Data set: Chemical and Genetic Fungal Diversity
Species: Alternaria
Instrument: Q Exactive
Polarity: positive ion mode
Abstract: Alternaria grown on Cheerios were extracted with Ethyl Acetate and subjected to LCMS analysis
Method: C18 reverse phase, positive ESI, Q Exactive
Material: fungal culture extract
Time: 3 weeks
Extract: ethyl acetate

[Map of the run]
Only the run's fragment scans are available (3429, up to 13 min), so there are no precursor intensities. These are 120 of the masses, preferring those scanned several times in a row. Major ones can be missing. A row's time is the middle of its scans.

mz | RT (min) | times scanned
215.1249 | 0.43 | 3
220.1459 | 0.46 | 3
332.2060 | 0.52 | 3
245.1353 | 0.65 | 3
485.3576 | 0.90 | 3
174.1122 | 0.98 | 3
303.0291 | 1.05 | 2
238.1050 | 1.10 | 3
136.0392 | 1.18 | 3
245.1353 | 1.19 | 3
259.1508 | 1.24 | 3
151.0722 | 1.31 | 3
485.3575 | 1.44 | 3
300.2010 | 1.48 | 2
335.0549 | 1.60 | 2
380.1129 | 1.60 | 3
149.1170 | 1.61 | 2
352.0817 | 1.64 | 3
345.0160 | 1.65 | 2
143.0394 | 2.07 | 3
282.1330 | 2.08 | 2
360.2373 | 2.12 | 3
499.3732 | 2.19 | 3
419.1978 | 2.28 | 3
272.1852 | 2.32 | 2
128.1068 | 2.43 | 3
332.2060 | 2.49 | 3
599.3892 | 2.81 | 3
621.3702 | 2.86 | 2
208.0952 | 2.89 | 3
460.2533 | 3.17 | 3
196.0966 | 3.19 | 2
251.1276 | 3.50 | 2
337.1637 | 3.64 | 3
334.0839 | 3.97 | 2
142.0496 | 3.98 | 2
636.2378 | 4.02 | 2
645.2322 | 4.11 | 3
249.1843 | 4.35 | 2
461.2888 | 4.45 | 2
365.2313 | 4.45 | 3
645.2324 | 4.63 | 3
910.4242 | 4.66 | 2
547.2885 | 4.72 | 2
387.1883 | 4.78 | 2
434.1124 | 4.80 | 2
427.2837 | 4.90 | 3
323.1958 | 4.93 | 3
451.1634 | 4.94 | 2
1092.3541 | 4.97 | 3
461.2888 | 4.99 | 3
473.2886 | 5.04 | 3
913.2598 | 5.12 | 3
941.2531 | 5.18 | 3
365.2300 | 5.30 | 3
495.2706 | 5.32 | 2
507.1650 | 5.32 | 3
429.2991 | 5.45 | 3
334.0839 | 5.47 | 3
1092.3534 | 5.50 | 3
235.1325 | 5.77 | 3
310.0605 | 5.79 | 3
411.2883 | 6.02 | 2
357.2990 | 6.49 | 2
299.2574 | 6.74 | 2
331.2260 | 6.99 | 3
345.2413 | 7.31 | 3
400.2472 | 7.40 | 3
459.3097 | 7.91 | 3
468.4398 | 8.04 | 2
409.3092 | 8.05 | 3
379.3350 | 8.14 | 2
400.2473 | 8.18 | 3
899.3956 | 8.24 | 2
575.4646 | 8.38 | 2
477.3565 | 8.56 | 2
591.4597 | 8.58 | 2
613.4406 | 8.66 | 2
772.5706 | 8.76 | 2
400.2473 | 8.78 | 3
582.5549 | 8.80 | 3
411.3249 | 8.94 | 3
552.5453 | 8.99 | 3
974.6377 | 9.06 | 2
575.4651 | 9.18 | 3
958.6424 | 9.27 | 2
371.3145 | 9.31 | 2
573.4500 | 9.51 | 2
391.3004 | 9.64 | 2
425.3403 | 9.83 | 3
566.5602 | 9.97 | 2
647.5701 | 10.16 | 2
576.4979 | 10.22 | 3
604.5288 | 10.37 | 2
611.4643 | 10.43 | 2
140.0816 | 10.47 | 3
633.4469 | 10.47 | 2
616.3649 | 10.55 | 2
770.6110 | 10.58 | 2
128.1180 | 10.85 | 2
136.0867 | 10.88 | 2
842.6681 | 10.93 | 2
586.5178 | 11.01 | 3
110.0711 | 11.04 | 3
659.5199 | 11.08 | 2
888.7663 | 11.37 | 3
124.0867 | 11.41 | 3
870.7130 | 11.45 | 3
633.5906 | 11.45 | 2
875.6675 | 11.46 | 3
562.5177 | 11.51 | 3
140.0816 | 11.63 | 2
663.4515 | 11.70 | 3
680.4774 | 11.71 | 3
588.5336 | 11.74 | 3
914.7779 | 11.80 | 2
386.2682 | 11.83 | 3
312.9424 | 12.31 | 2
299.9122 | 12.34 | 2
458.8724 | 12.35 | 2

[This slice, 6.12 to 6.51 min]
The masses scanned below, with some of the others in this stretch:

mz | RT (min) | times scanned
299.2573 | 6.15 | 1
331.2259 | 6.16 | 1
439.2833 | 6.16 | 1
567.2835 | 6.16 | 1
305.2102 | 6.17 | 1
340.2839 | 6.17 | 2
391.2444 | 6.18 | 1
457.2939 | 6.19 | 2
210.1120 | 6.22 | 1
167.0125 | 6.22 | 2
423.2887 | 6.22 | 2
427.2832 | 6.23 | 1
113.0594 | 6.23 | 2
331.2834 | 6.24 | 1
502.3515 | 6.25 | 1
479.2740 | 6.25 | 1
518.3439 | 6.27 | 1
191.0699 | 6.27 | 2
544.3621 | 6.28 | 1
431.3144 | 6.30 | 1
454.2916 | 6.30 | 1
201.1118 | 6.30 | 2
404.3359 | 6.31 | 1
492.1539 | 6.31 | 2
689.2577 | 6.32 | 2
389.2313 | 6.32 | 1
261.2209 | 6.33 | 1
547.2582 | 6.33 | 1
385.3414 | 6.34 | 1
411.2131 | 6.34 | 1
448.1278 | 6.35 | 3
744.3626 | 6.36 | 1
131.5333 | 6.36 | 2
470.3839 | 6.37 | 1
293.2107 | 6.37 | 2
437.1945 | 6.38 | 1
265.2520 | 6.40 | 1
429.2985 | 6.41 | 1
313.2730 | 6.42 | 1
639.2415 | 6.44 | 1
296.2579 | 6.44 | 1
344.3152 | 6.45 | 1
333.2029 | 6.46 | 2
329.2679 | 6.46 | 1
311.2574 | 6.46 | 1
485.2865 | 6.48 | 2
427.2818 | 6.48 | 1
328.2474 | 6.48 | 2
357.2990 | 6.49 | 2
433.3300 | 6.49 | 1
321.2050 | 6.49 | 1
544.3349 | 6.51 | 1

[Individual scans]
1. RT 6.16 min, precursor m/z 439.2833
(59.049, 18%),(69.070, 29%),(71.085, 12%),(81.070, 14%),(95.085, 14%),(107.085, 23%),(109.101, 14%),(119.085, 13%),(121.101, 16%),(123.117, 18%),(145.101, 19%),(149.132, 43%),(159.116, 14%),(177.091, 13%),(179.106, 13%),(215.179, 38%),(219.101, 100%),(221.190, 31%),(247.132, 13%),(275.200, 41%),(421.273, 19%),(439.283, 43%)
Composition C28H39O4+; not identified further. (p = 0.97).
Peak formulas, by exact mass: 59.049 = C3H7O+ | 69.070 = C5H9+ | 71.085 = C5H11+ | 81.070 = C6H9+ | 95.085 = C7H11+ | 107.085 = C8H11+ | 109.101 = C8H13+ | 119.085 = C9H11+ | 123.117 = C9H15+ | 145.101 = C11H13+ | 149.132 = C11H17+ | 159.116 = C12H15+ | 177.091 = C11H13O2+ | 179.106 = C11H15O2+ | 215.179 = C16H23+ | 219.101 = C13H15O3+ | 221.190 = C15H25O+ | 247.132 = C15H19O3+ | 275.200 = C18H27O2+ | 421.273 = C28H37O3+ (H2O lost) | 439.283 = C28H39O4+ precursor

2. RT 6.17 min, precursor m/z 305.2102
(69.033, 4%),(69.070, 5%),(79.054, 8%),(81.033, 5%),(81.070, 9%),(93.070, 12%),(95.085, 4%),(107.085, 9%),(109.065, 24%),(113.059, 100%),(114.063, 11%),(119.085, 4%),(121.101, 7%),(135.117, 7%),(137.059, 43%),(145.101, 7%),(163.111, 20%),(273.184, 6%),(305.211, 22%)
Level 3: related to the [M+H]+ ion of Nandrolone, CC12CCC3C4CCC(=O)C=C4CCC3C1CCC2O, with +CH2O (+30.0106 Da). That gives C19H28O3 ([M+H]+). Treat the relationship as a lead only.
Peak formulas, by exact mass: 69.070 = C5H9+ | 79.054 = C6H7+ | 81.070 = C6H9+ | 93.070 = C7H9+ | 95.085 = C7H11+ | 107.085 = C8H11+ | 109.065 = C7H9O+ | 113.059 = C6H9O2+ | 119.085 = C9H11+ | 135.117 = C10H15+ | 137.059 = C8H9O2+ | 145.101 = C11H13+ | 163.111 = C11H15O+ | 305.211 = C19H29O3+ precursor

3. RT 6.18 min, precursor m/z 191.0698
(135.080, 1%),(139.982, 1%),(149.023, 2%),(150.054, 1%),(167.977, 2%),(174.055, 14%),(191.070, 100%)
Composition C11H11O3+; not identified further. A better scan would help confirm this.

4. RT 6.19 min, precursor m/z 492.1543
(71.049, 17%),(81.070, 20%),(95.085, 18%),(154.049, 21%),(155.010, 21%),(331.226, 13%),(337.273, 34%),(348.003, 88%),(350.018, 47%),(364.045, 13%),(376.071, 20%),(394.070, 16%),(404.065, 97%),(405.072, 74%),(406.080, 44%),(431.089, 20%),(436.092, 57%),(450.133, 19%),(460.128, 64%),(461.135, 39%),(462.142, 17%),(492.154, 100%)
Neutral losses: CH4O to 460.128, C4H8 to 436.092. Small ions: 154.049 C7H8NO3+, 95.085 C7H11+, 81.070 C6H9+, 71.049 C4H7O+. Formula: undetermined. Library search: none.

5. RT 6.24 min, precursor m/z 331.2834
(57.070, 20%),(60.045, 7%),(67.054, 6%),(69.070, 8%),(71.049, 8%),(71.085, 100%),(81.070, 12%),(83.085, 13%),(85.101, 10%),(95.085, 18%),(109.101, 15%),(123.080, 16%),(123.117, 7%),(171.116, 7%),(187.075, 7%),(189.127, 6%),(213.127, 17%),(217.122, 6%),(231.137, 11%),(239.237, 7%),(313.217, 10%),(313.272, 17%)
Composition C19H39O4+; not identified further. (p = 1.00).
Peak formulas, by exact mass: 57.070 = C4H9+ | 67.054 = C5H7+ | 69.070 = C5H9+ | 71.049 = C4H7O+ | 71.085 = C5H11+ | 81.070 = C6H9+ | 83.085 = C6H11+ | 85.101 = C6H13+ | 95.085 = C7H11+ | 109.101 = C8H13+ | 123.080 = C8H11O+ | 123.117 = C9H15+ | 239.237 = C16H31O+ (C3H8O3 lost) | 313.272 = C19H37O3+ (H2O lost)

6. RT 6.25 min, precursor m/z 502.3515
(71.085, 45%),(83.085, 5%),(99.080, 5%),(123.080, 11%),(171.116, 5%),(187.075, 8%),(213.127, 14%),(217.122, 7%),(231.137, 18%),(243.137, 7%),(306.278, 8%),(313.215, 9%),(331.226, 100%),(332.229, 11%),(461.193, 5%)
Formula only (level 4): ion C30H48NO5+; adduct uncertain.
Peak formulas, by exact mass: 71.085 = C5H11+ | 83.085 = C6H11+ | 99.080 = C6H11O+ | 123.080 = C8H11O+ | 171.116 = C13H15+ | 187.075 = C12H11O2+ | 213.127 = C15H17O+ | 217.122 = C14H17O2+ | 231.137 = C15H19O2+ | 243.137 = C16H19O2+ | 306.278 = C20H36NO+ | 313.215 = C21H29O2+ | 331.226 = C21H31O3+

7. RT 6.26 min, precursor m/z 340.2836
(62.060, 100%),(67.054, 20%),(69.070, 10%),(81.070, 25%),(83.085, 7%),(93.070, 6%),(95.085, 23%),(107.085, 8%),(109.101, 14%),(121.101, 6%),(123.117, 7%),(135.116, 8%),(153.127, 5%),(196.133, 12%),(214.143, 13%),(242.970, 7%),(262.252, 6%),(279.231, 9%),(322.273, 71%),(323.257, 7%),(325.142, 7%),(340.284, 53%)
Composition C20H38NO3+; not identified further. (p = 1.00).
Peak formulas, by exact mass: 62.060 = C2H8NO+ | 67.054 = C5H7+ | 69.070 = C5H9+ | 81.070 = C6H9+ | 83.085 = C6H11+ | 93.070 = C7H9+ | 95.085 = C7H11+ | 107.085 = C8H11+ | 109.101 = C8H13+ | 123.117 = C9H15+ | 135.116 = C10H15+ | 153.127 = C10H17O+ | 196.133 = C11H18NO2+ | 214.143 = C11H20NO3+ | 262.252 = C18H32N+ (C2H6O3 lost) | 279.231 = C18H31O2+ (C2H7NO lost) | 322.273 = C20H36NO2+ (H2O lost) | 323.257 = C20H35O3+ (NH3 lost) | 340.284 = C20H38NO3+ precursor

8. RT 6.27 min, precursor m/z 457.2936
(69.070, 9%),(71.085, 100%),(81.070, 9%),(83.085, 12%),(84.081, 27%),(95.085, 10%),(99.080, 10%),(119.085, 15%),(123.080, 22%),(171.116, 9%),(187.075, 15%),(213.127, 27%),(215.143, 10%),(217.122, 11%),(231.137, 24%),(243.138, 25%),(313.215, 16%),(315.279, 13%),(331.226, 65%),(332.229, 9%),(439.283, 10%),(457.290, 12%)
Precursor ion composition C28H41O5+; no structure assigned.
Peak formulas, by exact mass: 69.070 = C5H9+ | 71.085 = C5H11+ | 81.070 = C6H9+ | 83.085 = C6H11+ | 95.085 = C7H11+ | 99.080 = C6H11O+ | 119.085 = C9H11+ | 123.080 = C8H11O+ | 171.116 = C13H15+ | 187.075 = C12H11O2+ | 213.127 = C15H17O+ | 215.143 = C15H19O+ | 217.122 = C14H17O2+ | 231.137 = C15H19O2+ | 243.138 = C16H19O2+ | 313.215 = C21H29O2+ | 331.226 = C21H31O3+ | 439.283 = C28H39O4+ (H2O lost) | 457.290 = C28H41O5+ precursor

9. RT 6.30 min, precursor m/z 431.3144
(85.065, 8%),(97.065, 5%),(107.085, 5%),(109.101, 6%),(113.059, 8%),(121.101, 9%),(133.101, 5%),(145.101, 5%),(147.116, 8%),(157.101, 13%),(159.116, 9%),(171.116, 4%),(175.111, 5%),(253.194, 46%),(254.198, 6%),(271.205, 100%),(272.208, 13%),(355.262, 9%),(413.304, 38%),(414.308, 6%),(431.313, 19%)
Level 3: related to the [M+H]+ ion of diosgenin, CC1CCC2(OC1)OC1CC3C4CC=C5CC(O)CCC5(C)C4CCC3(C)C1C2C, with +O (+15.9949 Da). So [M+H]+ of C27H42O4. Treat the relationship as a lead only.
Peak formulas, by exact mass: 97.065 = C6H9O+ | 107.085 = C8H11+ | 109.101 = C8H13+ | 133.101 = C10H13+ | 145.101 = C11H13+ | 147.116 = C11H15+ | 157.101 = C12H13+ | 159.116 = C12H15+ | 171.116 = C13H15+ | 175.111 = C12H15O+ | 253.194 = C19H25+ | 271.205 = C19H27O+ | 431.313 = C27H43O4+ precursor

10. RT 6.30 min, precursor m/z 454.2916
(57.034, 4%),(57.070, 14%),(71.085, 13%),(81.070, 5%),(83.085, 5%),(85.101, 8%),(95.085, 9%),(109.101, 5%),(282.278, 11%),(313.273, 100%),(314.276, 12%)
LPE 16:0, C21H44NO7P, [M+H]+; lysophosphatidylethanolamine by its class-specific fragments.
Peak formulas, by exact mass: 57.034 = C3H5O+ | 57.070 = C4H9+ | 71.085 = C5H11+ | 81.070 = C6H9+ | 83.085 = C6H11+ | 85.101 = C6H13+ | 95.085 = C7H11+ | 109.101 = C8H13+ | 282.278 = C18H36NO+ | 313.273 = C19H37O3+

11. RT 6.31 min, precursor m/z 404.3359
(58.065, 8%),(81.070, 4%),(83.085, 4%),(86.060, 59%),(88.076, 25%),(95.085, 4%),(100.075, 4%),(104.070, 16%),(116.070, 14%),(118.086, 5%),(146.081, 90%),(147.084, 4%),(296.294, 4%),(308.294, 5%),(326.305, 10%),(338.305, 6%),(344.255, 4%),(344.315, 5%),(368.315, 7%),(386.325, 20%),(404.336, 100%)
Composition C22H46NO5+; not identified further. (p = 0.98).
Peak formulas, by exact mass: 58.065 = C3H8N+ | 81.070 = C6H9+ | 83.085 = C6H11+ | 86.060 = C4H8NO+ | 88.076 = C4H10NO+ | 95.085 = C7H11+ | 100.075 = C5H10NO+ | 104.070 = C4H10NO2+ | 116.070 = C5H10NO2+ | 118.086 = C5H12NO2+ | 146.081 = C6H12NO3+ | 296.294 = C19H38NO+ | 308.294 = C20H38NO+ | 326.305 = C20H40NO2+ (C2H6O3 lost) | 338.305 = C21H40NO2+ | 344.315 = C20H42NO3+ (C2H4O2 lost) | 368.315 = C22H42NO3+ (2 H2O lost) | 386.325 = C22H44NO4+ (H2O lost) | 404.336 = C22H46NO5+ precursor

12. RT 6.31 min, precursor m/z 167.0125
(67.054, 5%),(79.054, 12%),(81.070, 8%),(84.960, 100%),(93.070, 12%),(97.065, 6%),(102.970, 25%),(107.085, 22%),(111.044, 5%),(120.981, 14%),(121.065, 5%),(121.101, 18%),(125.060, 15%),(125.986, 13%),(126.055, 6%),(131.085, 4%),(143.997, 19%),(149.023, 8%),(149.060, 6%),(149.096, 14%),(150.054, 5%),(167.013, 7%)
Reads as calcium adduct ion (CaC5H7N2O2+). (p = 0.54)

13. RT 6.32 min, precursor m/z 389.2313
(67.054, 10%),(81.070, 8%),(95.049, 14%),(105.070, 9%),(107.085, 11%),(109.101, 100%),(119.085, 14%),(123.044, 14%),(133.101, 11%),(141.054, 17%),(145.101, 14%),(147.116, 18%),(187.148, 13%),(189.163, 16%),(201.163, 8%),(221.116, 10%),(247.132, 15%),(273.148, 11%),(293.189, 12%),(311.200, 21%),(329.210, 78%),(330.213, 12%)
Composition C23H33O5+; not identified further. (p = 1.00).
Peak formulas, by exact mass: 67.054 = C5H7+ | 81.070 = C6H9+ | 95.049 = C6H7O+ | 105.070 = C8H9+ | 107.085 = C8H11+ | 109.101 = C8H13+ | 119.085 = C9H11+ | 123.044 = C7H7O2+ | 133.101 = C10H13+ | 141.054 = C7H9O3+ | 145.101 = C11H13+ | 147.116 = C11H15+ | 187.148 = C14H19+ | 189.163 = C14H21+ | 201.163 = C15H21+ | 221.116 = C13H17O3+ | 247.132 = C15H19O3+ | 273.148 = C17H21O3+ | 293.189 = C21H25O+ | 311.200 = C21H27O2+ (C2H6O3 lost) | 329.210 = C21H29O3+ (C2H4O2 lost)

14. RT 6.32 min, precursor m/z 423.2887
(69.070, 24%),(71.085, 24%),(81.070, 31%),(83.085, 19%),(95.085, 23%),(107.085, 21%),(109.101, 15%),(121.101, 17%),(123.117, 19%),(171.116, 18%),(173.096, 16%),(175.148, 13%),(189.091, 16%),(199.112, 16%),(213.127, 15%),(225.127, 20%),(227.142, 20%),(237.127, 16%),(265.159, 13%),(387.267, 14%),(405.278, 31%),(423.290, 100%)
Composition C28H39O3+; not identified further. (p = 0.99).
Peak formulas, by exact mass: 69.070 = C5H9+ | 71.085 = C5H11+ | 81.070 = C6H9+ | 83.085 = C6H11+ | 95.085 = C7H11+ | 107.085 = C8H11+ | 109.101 = C8H13+ | 123.117 = C9H15+ | 171.116 = C13H15+ | 173.096 = C12H13O+ | 175.148 = C13H19+ | 189.091 = C12H13O2+ | 199.112 = C14H15O+ | 213.127 = C15H17O+ | 225.127 = C16H17O+ | 227.142 = C16H19O+ | 237.127 = C17H17O+ | 265.159 = C19H21O+ | 387.267 = C28H35O+ (2 H2O lost) | 405.278 = C28H37O2+ (H2O lost) | 423.290 = C28H39O3+ precursor

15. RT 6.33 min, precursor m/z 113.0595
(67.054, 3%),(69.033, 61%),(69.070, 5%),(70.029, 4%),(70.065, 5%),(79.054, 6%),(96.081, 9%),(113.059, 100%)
[M+H-H2O]+ of C6H10O3; best candidate, uncertain: (Hydroxyethyl)methacrylate, C=C(C)C(=O)OCCO. (p = 0.67).
Peak formulas, by exact mass: 67.054 = C5H7+ (CH2O2 lost) | 69.033 = C4H5O+ (C2H4O lost) | 69.070 = C5H9+ (CO2 lost) | 113.059 = C6H9O2+ precursor
Ranked candidates for C6H10O3 [M+H-H2O]+: (Hydroxyethyl)methacrylate, C=C(C)C(=O)OCCO 67% | other 33%

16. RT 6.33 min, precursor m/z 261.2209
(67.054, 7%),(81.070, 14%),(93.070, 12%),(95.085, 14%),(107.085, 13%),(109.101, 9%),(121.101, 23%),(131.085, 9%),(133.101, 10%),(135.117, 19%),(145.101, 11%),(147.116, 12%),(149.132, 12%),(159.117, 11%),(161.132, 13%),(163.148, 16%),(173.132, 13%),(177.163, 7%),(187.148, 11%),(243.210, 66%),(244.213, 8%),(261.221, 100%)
Composition C18H29O+; not identified further. (p = 1.00).
Peak formulas, by exact mass: 67.054 = C5H7+ | 81.070 = C6H9+ | 93.070 = C7H9+ | 95.085 = C7H11+ | 107.085 = C8H11+ | 109.101 = C8H13+ | 131.085 = C10H11+ | 133.101 = C10H13+ | 135.117 = C10H15+ | 145.101 = C11H13+ | 147.116 = C11H15+ | 149.132 = C11H17+ | 159.117 = C12H15+ | 161.132 = C12H17+ | 163.148 = C12H19+ (C6H10O lost) | 173.132 = C13H17+ (C5H12O lost) | 177.163 = C13H21+ (C5H8O lost) | 187.148 = C14H19+ (C4H10O lost) | 243.210 = C18H27+ (H2O lost) | 261.221 = C18H29O+ precursor

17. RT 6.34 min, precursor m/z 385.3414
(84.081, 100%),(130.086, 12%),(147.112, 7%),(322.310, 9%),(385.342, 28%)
Ion C22H45N2O3+, likely [M+H]+ of C22H44N2O3; structure open. (p = 0.99).
Peak formulas, by exact mass: 84.081 = C5H10N+ | 130.086 = C6H12NO2+ | 147.112 = C6H15N2O2+ | 322.310 = C21H40NO+ (CH5NO2 lost) | 385.342 = C22H45N2O3+ precursor
Ranked candidates for C22H44N2O3 [M+H]+: 2-amino-6-(hexadecanoylamino)hexanoic acid, CCCCCCCCCCCCCCCC(=O)NCCCCC(N)C(=O)O 18% | Lys-C16:0, CCCCCCCCCCCCCCCC(=O)NC(CCCCN)C(=O)O 12% | other 70%

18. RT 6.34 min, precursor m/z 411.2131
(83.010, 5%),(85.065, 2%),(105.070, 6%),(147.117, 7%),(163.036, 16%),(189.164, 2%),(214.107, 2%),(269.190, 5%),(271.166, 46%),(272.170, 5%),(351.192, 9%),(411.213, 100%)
Ion C23H32NaO5+, likely [M+Na]+ of C23H32O5; structure open. (p = 0.92).
Peak formulas, by exact mass: 83.010 = C2H4NaO2+ | 85.065 = C5H9O+ | 105.070 = C8H9+ | 147.117 = C11H15+ | 163.036 = C7H8NaO3+ | 189.164 = C14H21+ | 269.190 = C19H25O+ | 271.166 = C16H24NaO2+ | 351.192 = C21H28NaO3+ (C2H4O2 lost) | 411.213 = C23H32NaO5+ precursor
Ranked candidates for C23H32O5 [M+Na]+: Tricycloalternarene b, CC(=O)OCC(C)=CCCC(C)C1=CCC2(C)OC3=C(CC12)C(=O)C(O)CC3 11% | other 89%

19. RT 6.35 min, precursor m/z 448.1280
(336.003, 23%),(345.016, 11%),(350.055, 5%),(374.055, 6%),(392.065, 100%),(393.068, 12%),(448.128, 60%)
Likely metal adduct ion. (p = 0.50)

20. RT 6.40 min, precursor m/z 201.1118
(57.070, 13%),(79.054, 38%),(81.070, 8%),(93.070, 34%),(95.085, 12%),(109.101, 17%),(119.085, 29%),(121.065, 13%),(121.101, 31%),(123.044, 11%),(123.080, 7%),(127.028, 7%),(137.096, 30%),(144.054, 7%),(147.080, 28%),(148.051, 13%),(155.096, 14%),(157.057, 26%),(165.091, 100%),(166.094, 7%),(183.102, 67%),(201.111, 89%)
Composition C10H17O4+; not identified further. (p = 1.00).
Peak formulas, by exact mass: 57.070 = C4H9+ | 79.054 = C6H7+ | 81.070 = C6H9+ | 93.070 = C7H9+ | 95.085 = C7H11+ | 109.101 = C8H13+ (C2H4O4 lost) | 119.085 = C9H11+ | 121.065 = C8H9O+ | 123.044 = C7H7O2+ | 123.080 = C8H11O+ (C2H6O3 lost) | 137.096 = C9H13O+ (CH2O2 + H2O lost) | 147.080 = C10H11O+ (3 H2O lost) | 165.091 = C10H13O2+ (2 H2O lost) | 183.102 = C10H15O3+ (H2O lost) | 201.111 = C10H17O4+ precursor

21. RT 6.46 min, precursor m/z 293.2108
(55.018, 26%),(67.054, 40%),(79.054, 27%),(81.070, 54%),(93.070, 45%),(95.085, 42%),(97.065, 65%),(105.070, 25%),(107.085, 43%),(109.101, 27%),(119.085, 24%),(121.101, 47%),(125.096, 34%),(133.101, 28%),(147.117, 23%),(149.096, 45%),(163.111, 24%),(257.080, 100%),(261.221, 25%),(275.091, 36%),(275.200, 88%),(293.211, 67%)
Composition C18H29O3+; not identified further. (p = 1.00).
Peak formulas, by exact mass: 55.018 = C3H3O+ | 67.054 = C5H7+ | 79.054 = C6H7+ | 81.070 = C6H9+ | 93.070 = C7H9+ | 95.085 = C7H11+ | 97.065 = C6H9O+ | 105.070 = C8H9+ | 107.085 = C8H11+ | 109.101 = C8H13+ | 119.085 = C9H11+ | 125.096 = C8H13O+ | 133.101 = C10H13+ | 147.117 = C11H15+ | 149.096 = C10H13O+ | 163.111 = C11H15O+ | 275.200 = C18H27O2+ (H2O lost) | 293.211 = C18H29O3+ precursor

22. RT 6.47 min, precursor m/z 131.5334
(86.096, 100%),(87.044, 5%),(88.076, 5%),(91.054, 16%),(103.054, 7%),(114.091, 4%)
Formula: undetermined. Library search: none.

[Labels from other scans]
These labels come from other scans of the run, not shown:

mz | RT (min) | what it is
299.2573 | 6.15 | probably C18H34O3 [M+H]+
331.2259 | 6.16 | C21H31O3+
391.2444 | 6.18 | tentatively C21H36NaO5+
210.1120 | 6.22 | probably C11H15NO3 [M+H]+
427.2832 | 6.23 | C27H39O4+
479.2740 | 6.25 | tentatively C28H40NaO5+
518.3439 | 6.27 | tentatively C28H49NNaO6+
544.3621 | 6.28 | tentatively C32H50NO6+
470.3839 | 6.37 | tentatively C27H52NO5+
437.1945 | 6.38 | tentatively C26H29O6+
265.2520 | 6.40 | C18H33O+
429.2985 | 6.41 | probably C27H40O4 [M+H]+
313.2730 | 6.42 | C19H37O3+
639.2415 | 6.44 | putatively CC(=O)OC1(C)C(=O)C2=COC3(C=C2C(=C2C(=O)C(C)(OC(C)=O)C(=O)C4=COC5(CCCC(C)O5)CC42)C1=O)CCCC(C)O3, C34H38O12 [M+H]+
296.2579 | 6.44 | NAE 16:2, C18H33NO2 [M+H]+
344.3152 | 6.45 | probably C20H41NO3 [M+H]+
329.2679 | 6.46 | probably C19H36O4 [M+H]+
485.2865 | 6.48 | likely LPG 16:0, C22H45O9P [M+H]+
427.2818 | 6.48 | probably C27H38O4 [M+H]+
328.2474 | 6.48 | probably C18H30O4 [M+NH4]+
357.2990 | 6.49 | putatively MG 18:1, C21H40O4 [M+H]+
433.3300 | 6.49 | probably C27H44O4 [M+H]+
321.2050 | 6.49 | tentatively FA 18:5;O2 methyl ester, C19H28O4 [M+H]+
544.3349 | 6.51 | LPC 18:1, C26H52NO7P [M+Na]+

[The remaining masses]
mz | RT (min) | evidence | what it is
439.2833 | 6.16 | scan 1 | C28H39O4+
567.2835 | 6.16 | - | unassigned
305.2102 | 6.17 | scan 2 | probably C19H28O3 [M+H]+
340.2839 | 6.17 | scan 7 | C20H38NO3+
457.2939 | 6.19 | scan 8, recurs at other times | C28H41O5+ (perhaps background, or a peak's tail)
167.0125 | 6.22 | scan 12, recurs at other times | probably a calcium adduct ion (perhaps background, or a peak's tail)
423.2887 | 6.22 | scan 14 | C28H39O3+
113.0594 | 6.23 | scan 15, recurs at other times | tentatively (Hydroxyethyl)methacrylate, C6H10O3 [M+H-H2O]+, usually a lab contaminant (perhaps background, or a peak's tail)
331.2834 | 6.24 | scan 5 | C19H39O4+
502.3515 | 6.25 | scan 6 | C30H48NO5+
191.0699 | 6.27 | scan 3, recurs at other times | probably C11H11O3+ (perhaps background, or a peak's tail)
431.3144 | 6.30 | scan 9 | probably C27H42O4 [M+H]+
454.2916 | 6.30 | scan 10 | LPE 16:0, C21H44NO7P [M+H]+
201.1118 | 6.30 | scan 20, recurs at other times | C10H17O4+ (perhaps background, or a peak's tail)
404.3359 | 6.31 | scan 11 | C22H46NO5+
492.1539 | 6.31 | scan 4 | unassigned
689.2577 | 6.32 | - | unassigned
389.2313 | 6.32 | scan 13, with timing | probably [M+H]+ of the molecule that gives 411.2131 (C23H32O5)
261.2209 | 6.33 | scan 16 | C18H29O+
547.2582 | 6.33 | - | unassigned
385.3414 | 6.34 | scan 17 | probably C22H44N2O3 [M+H]+
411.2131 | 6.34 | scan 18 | probably C23H32O5 [M+Na]+
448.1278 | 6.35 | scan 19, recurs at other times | probably a metal adduct ion (perhaps background, or a peak's tail)
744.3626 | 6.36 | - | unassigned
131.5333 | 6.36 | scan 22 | unassigned
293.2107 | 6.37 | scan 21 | C18H29O3+
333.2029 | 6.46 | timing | probably [M+Na]+ of the molecule that gives 328.2474 (C18H30O4)
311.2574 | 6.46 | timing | probably [M+H-H2O]+ of the molecule that gives 329.2679 (C19H36O4)

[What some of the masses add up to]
- At 6.34 min, 2 masses probably come from one molecule, C23H32O5: 411.2131 [M+Na]+ and 389.2313 [M+H]+.
- At 6.46 min, 2 masses probably come from one molecule, C19H36O4: 329.2679 [M+H]+ and 311.2574 [M+H-H2O]+.
- At 6.48 min, 2 masses probably come from one molecule, C18H30O4: 328.2474 [M+NH4]+ and 333.2029 [M+Na]+.